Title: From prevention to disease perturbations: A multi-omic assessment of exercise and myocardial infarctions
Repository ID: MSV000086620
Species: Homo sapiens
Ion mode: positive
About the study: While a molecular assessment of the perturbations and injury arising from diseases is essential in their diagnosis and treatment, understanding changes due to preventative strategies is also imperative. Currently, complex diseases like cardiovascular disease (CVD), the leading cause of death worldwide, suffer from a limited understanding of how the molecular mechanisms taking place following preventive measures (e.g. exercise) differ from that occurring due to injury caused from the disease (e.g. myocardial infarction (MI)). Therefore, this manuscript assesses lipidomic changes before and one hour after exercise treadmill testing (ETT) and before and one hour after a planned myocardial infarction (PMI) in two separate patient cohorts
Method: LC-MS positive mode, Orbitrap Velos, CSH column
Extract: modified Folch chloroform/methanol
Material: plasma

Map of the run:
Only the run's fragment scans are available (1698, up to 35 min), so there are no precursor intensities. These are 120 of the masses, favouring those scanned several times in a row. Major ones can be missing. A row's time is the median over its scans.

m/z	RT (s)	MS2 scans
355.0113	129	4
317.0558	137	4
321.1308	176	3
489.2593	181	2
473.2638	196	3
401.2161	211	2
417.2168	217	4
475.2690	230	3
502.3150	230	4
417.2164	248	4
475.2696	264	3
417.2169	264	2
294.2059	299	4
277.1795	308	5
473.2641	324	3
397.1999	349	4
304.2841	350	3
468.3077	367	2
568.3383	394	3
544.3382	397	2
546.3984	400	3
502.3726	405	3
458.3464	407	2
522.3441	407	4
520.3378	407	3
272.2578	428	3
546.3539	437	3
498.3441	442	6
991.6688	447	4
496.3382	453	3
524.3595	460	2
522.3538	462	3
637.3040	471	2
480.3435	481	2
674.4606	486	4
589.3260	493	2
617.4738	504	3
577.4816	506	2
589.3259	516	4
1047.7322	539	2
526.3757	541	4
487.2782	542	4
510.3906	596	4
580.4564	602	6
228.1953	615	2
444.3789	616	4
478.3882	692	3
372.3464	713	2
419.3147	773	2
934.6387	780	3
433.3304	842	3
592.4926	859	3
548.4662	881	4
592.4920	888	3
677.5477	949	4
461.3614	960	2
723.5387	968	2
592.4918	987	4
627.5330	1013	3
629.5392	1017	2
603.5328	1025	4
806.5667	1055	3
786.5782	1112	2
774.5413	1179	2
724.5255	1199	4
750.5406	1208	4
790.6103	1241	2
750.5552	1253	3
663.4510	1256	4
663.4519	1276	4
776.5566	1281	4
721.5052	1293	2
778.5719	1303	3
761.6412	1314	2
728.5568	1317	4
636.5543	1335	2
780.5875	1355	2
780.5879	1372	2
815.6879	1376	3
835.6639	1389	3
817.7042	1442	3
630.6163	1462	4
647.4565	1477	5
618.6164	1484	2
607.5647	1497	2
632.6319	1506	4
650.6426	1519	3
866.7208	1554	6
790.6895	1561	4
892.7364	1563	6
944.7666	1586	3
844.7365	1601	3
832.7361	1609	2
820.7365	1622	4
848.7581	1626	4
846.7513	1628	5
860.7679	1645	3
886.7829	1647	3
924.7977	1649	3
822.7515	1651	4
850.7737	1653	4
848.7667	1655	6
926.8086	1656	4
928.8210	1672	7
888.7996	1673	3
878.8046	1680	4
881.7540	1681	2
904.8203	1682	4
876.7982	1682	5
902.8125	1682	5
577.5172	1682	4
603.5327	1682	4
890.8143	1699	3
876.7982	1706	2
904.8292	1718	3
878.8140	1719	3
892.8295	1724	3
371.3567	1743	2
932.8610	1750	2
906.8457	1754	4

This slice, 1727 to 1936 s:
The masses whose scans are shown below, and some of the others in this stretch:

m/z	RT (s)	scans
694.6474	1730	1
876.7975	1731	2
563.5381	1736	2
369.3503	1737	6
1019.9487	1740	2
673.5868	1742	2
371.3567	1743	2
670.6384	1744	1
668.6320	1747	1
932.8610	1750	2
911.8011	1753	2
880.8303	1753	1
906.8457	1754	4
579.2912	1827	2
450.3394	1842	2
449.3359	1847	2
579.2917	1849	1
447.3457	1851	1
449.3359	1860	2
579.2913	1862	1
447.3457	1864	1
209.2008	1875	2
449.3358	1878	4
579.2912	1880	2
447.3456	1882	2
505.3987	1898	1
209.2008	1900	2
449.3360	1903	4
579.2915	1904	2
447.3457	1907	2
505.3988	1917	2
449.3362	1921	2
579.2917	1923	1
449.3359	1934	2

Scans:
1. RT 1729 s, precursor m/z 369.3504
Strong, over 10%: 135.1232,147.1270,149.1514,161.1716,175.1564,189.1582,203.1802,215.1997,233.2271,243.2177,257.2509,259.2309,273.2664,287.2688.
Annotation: Ion formula probably C27H45+. Much of the strong signal is not assigned to this ion.

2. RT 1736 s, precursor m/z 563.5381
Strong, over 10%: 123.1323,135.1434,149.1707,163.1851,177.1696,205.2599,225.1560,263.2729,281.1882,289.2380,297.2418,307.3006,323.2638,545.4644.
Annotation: Ion formula probably C37H71O3+.

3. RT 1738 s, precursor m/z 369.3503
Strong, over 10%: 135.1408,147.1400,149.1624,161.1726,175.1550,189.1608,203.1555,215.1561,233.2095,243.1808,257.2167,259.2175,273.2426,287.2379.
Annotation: Ion formula probably C27H45+. This scan alone may not settle the call. Much of the strong signal is not assigned to this ion.

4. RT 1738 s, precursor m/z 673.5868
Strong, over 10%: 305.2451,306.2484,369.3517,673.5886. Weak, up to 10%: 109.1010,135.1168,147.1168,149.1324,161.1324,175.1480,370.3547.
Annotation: C45H78NaO2+; most likely C45H78O2 as [M+Na]+. No structure assigned. Likely class: Steroids and steroid derivatives.
Peaks:
109.1010: C8H13+
135.1168: C10H15+
147.1168: C11H15+
149.1324: C11H17+
161.1324: C12H17+
175.1480: C13H19+
305.2451: C18H34NaO2+
369.3517: C27H45+
673.5886: C45H78NaO2+ (precursor)

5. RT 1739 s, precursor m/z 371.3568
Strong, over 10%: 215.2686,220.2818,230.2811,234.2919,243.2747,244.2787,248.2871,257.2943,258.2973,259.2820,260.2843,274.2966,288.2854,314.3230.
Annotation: Ion formula probably C27H45+. What was isolated is the M+2 isotope of that ion.

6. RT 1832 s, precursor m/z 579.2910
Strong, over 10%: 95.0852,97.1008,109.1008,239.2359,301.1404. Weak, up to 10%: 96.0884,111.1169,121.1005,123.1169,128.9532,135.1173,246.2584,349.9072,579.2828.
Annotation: Ion formula probably C32H44NaO8+.
Peaks:
95.0852: C7H11+
97.1008: C7H13+
109.1008: C8H13+
111.1169: C8H15+
121.1005: C9H13+
123.1169: C9H15+
135.1173: C10H15+
239.2359: C16H31O+
301.1404: C16H22NaO4+

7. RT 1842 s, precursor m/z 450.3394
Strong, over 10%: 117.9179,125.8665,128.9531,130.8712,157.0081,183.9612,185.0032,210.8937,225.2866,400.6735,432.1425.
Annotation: Ion formula probably C26H45N2O4+. What was isolated is the M+1 isotope of that ion.

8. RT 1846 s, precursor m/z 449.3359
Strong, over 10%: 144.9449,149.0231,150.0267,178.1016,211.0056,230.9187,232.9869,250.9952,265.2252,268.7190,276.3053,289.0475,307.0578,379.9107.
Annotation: Ion formula probably C26H45N2O4+. This scan alone may not settle the call.

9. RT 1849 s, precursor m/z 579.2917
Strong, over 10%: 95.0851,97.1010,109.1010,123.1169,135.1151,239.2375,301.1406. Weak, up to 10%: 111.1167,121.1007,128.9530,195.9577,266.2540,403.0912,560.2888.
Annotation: Ion formula probably C32H44NaO8+.
Peaks:
95.0851: C7H11+
97.1010: C7H13+
109.1010: C8H13+
111.1167: C8H15+
121.1007: C9H13+
123.1169: C9H15+
239.2375: C16H31O+
301.1406: C16H22NaO4+

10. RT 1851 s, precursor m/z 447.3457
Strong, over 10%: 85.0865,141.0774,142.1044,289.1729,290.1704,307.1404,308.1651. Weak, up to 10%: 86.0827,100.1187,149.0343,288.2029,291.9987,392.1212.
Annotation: Ion formula probably C28H47O4+. This scan alone may not settle the call. Much of the strong signal is not assigned to this ion.

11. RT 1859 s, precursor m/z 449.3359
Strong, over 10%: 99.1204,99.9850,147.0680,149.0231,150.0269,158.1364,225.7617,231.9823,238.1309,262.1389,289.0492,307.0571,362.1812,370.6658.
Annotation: Ion formula probably C26H45N2O4+. This scan alone may not settle the call.

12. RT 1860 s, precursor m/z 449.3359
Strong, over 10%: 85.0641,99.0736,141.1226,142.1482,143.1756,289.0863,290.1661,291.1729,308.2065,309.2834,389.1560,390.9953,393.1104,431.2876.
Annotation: Ion formula probably C26H45N2O4+. This scan alone may not settle the call. Much of the strong signal is not assigned to this ion.

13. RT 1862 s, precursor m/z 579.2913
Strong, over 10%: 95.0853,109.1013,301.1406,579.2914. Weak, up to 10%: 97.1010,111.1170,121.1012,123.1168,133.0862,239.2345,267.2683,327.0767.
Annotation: Ion formula probably C32H44NaO8+.
Peaks:
95.0853: C7H11+
97.1010: C7H13+
109.1013: C8H13+
111.1170: C8H15+
121.1012: C9H13+
123.1168: C9H15+
267.2683: C18H35O+
301.1406: C16H22NaO4+
579.2914: C32H44NaO8+ (precursor)

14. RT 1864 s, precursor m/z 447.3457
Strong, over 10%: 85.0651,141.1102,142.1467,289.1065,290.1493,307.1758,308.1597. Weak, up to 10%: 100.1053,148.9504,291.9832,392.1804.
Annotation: Ion formula probably C28H47O4+. Much of the strong signal is not assigned to this ion.

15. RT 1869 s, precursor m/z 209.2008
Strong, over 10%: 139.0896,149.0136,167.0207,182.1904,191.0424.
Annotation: Likely siloxane background ion. This scan alone may not settle the call.

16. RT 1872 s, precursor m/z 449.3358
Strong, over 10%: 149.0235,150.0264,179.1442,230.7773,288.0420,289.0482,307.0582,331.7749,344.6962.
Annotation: Ion formula probably C26H45N2O4+. This scan alone may not settle the call.

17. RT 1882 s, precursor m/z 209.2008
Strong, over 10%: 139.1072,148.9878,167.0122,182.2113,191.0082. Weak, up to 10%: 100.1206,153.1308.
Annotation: Likely siloxane background ion. This scan alone may not settle the call.

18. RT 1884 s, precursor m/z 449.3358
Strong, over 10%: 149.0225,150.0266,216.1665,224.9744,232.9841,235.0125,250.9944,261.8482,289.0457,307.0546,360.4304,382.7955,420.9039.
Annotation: Ion formula probably C26H45N2O4+. This scan alone may not settle the call.

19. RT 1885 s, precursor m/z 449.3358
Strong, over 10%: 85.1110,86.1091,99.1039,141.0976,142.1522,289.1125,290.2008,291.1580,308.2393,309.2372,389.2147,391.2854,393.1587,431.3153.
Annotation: Ion formula probably C26H45N2O4+. This scan alone may not settle the call.

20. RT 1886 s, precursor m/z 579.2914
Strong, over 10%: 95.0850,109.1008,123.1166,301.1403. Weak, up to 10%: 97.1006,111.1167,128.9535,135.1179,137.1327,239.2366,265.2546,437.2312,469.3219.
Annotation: Ion formula probably C32H44NaO8+.
Peaks:
95.0850: C7H11+
97.1006: C7H13+
109.1008: C8H13+
111.1167: C8H15+
123.1166: C9H15+
137.1327: C10H17+
239.2366: C16H31O+
301.1403: C16H22NaO4+

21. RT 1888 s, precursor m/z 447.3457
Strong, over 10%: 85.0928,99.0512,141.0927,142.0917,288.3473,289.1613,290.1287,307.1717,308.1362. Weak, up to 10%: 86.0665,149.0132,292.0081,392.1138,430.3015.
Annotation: Ion formula probably C28H47O4+. Much of the strong signal is not assigned to this ion.

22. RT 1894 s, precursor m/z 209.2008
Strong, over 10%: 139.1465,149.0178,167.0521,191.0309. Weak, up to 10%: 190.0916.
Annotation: Ion formula probably C13H25N2+. May be an in-source fragment. Much of the strong signal is not assigned to this ion.

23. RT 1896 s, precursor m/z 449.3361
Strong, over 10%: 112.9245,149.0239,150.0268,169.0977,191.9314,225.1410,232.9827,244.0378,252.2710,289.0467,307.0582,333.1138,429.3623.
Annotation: Ion formula probably C26H45N2O4+. This scan alone may not settle the call.

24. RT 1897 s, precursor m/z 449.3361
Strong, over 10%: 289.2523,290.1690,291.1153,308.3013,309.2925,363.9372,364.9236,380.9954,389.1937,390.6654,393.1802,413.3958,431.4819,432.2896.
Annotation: Ion formula probably C26H45N2O4+. This scan alone may not settle the call. Much of the strong signal is not assigned to this ion.

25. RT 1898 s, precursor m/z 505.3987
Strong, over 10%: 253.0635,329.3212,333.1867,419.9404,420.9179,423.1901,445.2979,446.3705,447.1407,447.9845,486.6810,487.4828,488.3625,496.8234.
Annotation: Ion formula probably C30H53N2O4+. This scan alone may not settle the call. Much of the strong signal is not assigned to this ion.

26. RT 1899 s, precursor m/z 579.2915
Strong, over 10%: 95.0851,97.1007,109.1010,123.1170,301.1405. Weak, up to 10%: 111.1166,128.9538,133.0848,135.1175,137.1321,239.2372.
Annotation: Ion formula probably C32H44NaO8+.
Peaks:
95.0851: C7H11+
97.1007: C7H13+
109.1010: C8H13+
111.1166: C8H15+
123.1170: C9H15+
135.1175: C10H15+
137.1321: C10H17+
239.2372: C16H31O+
301.1405: C16H22NaO4+

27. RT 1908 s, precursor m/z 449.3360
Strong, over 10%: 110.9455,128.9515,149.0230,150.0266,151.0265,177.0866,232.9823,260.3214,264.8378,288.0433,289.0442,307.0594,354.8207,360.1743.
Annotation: Ion formula probably C26H45N2O4+. This scan alone may not settle the call.

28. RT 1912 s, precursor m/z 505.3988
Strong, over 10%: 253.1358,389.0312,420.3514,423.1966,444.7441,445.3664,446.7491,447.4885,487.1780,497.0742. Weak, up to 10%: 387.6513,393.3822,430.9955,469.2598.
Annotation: Ion formula probably C30H53N2O4+. This scan alone may not settle the call. Much of the strong signal is not assigned to this ion.

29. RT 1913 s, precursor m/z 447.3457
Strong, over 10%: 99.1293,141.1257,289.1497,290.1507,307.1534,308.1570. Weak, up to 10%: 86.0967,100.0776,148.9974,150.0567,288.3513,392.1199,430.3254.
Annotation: Ion formula probably C28H47O4+. This scan alone may not settle the call. Much of the strong signal is not assigned to this ion.

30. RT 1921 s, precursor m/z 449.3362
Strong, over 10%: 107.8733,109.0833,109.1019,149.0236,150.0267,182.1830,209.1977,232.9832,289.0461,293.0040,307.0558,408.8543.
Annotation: Ion formula probably C26H45N2O4+. This scan alone may not settle the call.

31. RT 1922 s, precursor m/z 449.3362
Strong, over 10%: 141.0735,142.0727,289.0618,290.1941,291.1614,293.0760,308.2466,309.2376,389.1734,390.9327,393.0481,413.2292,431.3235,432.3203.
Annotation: Ion formula probably C26H45N2O4+. This scan alone may not settle the call.

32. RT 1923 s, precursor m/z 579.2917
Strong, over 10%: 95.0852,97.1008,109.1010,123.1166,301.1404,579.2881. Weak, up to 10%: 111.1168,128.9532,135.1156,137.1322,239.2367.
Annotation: Ion formula probably C32H44NaO8+.
Peaks:
95.0852: C7H11+
97.1008: C7H13+
109.1010: C8H13+
111.1168: C8H15+
123.1166: C9H15+
137.1322: C10H17+
239.2367: C16H31O+
301.1404: C16H22NaO4+
579.2881: C32H44NaO8+ (precursor)

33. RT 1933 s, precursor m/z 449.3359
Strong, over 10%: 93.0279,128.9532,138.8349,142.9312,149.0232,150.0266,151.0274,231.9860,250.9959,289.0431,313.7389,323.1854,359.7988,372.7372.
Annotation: Ion formula probably C26H45N2O4+. This scan alone may not settle the call.

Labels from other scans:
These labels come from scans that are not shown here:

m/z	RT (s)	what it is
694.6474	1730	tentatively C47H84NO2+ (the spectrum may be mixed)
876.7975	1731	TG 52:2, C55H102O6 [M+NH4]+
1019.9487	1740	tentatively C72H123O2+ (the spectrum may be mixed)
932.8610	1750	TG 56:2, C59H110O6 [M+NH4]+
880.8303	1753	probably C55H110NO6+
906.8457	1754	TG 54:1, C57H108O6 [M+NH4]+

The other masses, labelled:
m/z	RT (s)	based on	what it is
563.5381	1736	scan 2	tentatively C37H71O3+
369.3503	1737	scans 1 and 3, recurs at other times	tentatively C27H45+ (the spectrum may be mixed) (perhaps background, or a peak's tail)
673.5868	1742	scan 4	probably C45H78O2 [M+Na]+
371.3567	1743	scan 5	perhaps an isotope peak of C27H45+
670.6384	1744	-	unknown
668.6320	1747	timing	probably [M+NH4]+ of the molecule that gives 673.5868 (C45H78O2)
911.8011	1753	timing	probably [M+Na]+ of the molecule that gives 906.8457 (TG 54:1)
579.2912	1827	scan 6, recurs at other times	tentatively C32H44NaO8+ (perhaps background, or a peak's tail)
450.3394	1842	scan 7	perhaps an isotope peak of C26H45N2O4+
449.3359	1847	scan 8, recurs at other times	tentatively C26H45N2O4+ (perhaps background, or a peak's tail)
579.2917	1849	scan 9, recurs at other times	tentatively C32H44NaO8+ (perhaps background, or a peak's tail)
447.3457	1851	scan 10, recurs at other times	tentatively C28H47O4+ (the spectrum may be mixed) (perhaps background, or a peak's tail)
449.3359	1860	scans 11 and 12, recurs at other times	tentatively C26H45N2O4+ (perhaps background, or a peak's tail)
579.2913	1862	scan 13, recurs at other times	tentatively C32H44NaO8+ (perhaps background, or a peak's tail)
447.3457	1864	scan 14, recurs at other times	tentatively C28H47O4+ (the spectrum may be mixed) (perhaps background, or a peak's tail)
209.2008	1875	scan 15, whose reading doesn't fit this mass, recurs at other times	unknown (perhaps background, or a peak's tail)
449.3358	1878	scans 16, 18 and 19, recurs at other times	tentatively C26H45N2O4+ (perhaps background, or a peak's tail)
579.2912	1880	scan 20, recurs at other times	tentatively C32H44NaO8+ (perhaps background, or a peak's tail)
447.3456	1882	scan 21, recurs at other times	tentatively C28H47O4+ (the spectrum may be mixed) (perhaps background, or a peak's tail)
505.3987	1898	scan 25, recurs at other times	tentatively C30H53N2O4+ (the spectrum may be mixed) (perhaps background, or a peak's tail)
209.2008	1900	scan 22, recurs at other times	tentatively C13H25N2+ (the spectrum may be mixed) (perhaps background, or a peak's tail)
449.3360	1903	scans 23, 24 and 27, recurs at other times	tentatively C26H45N2O4+ (perhaps background, or a peak's tail)
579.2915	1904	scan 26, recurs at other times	tentatively C32H44NaO8+ (perhaps background, or a peak's tail)
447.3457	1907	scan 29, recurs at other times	tentatively C28H47O4+ (the spectrum may be mixed) (perhaps background, or a peak's tail)
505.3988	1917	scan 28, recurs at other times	tentatively C30H53N2O4+ (the spectrum may be mixed) (perhaps background, or a peak's tail)
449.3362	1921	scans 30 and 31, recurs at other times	tentatively C26H45N2O4+ (perhaps background, or a peak's tail)
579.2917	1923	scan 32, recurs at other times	tentatively C32H44NaO8+ (perhaps background, or a peak's tail)
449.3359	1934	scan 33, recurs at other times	tentatively C26H45N2O4+ (perhaps background, or a peak's tail)

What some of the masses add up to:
- At 1742 s, 2 masses probably come from one molecule, C45H78O2: 673.5868 [M+Na]+ and 668.6320 [M+NH4]+.
- At 1754 s, 2 masses probably come from one molecule, TG 54:1 (C57H108O6): 906.8457 [M+NH4]+ and 911.8011 [M+Na]+.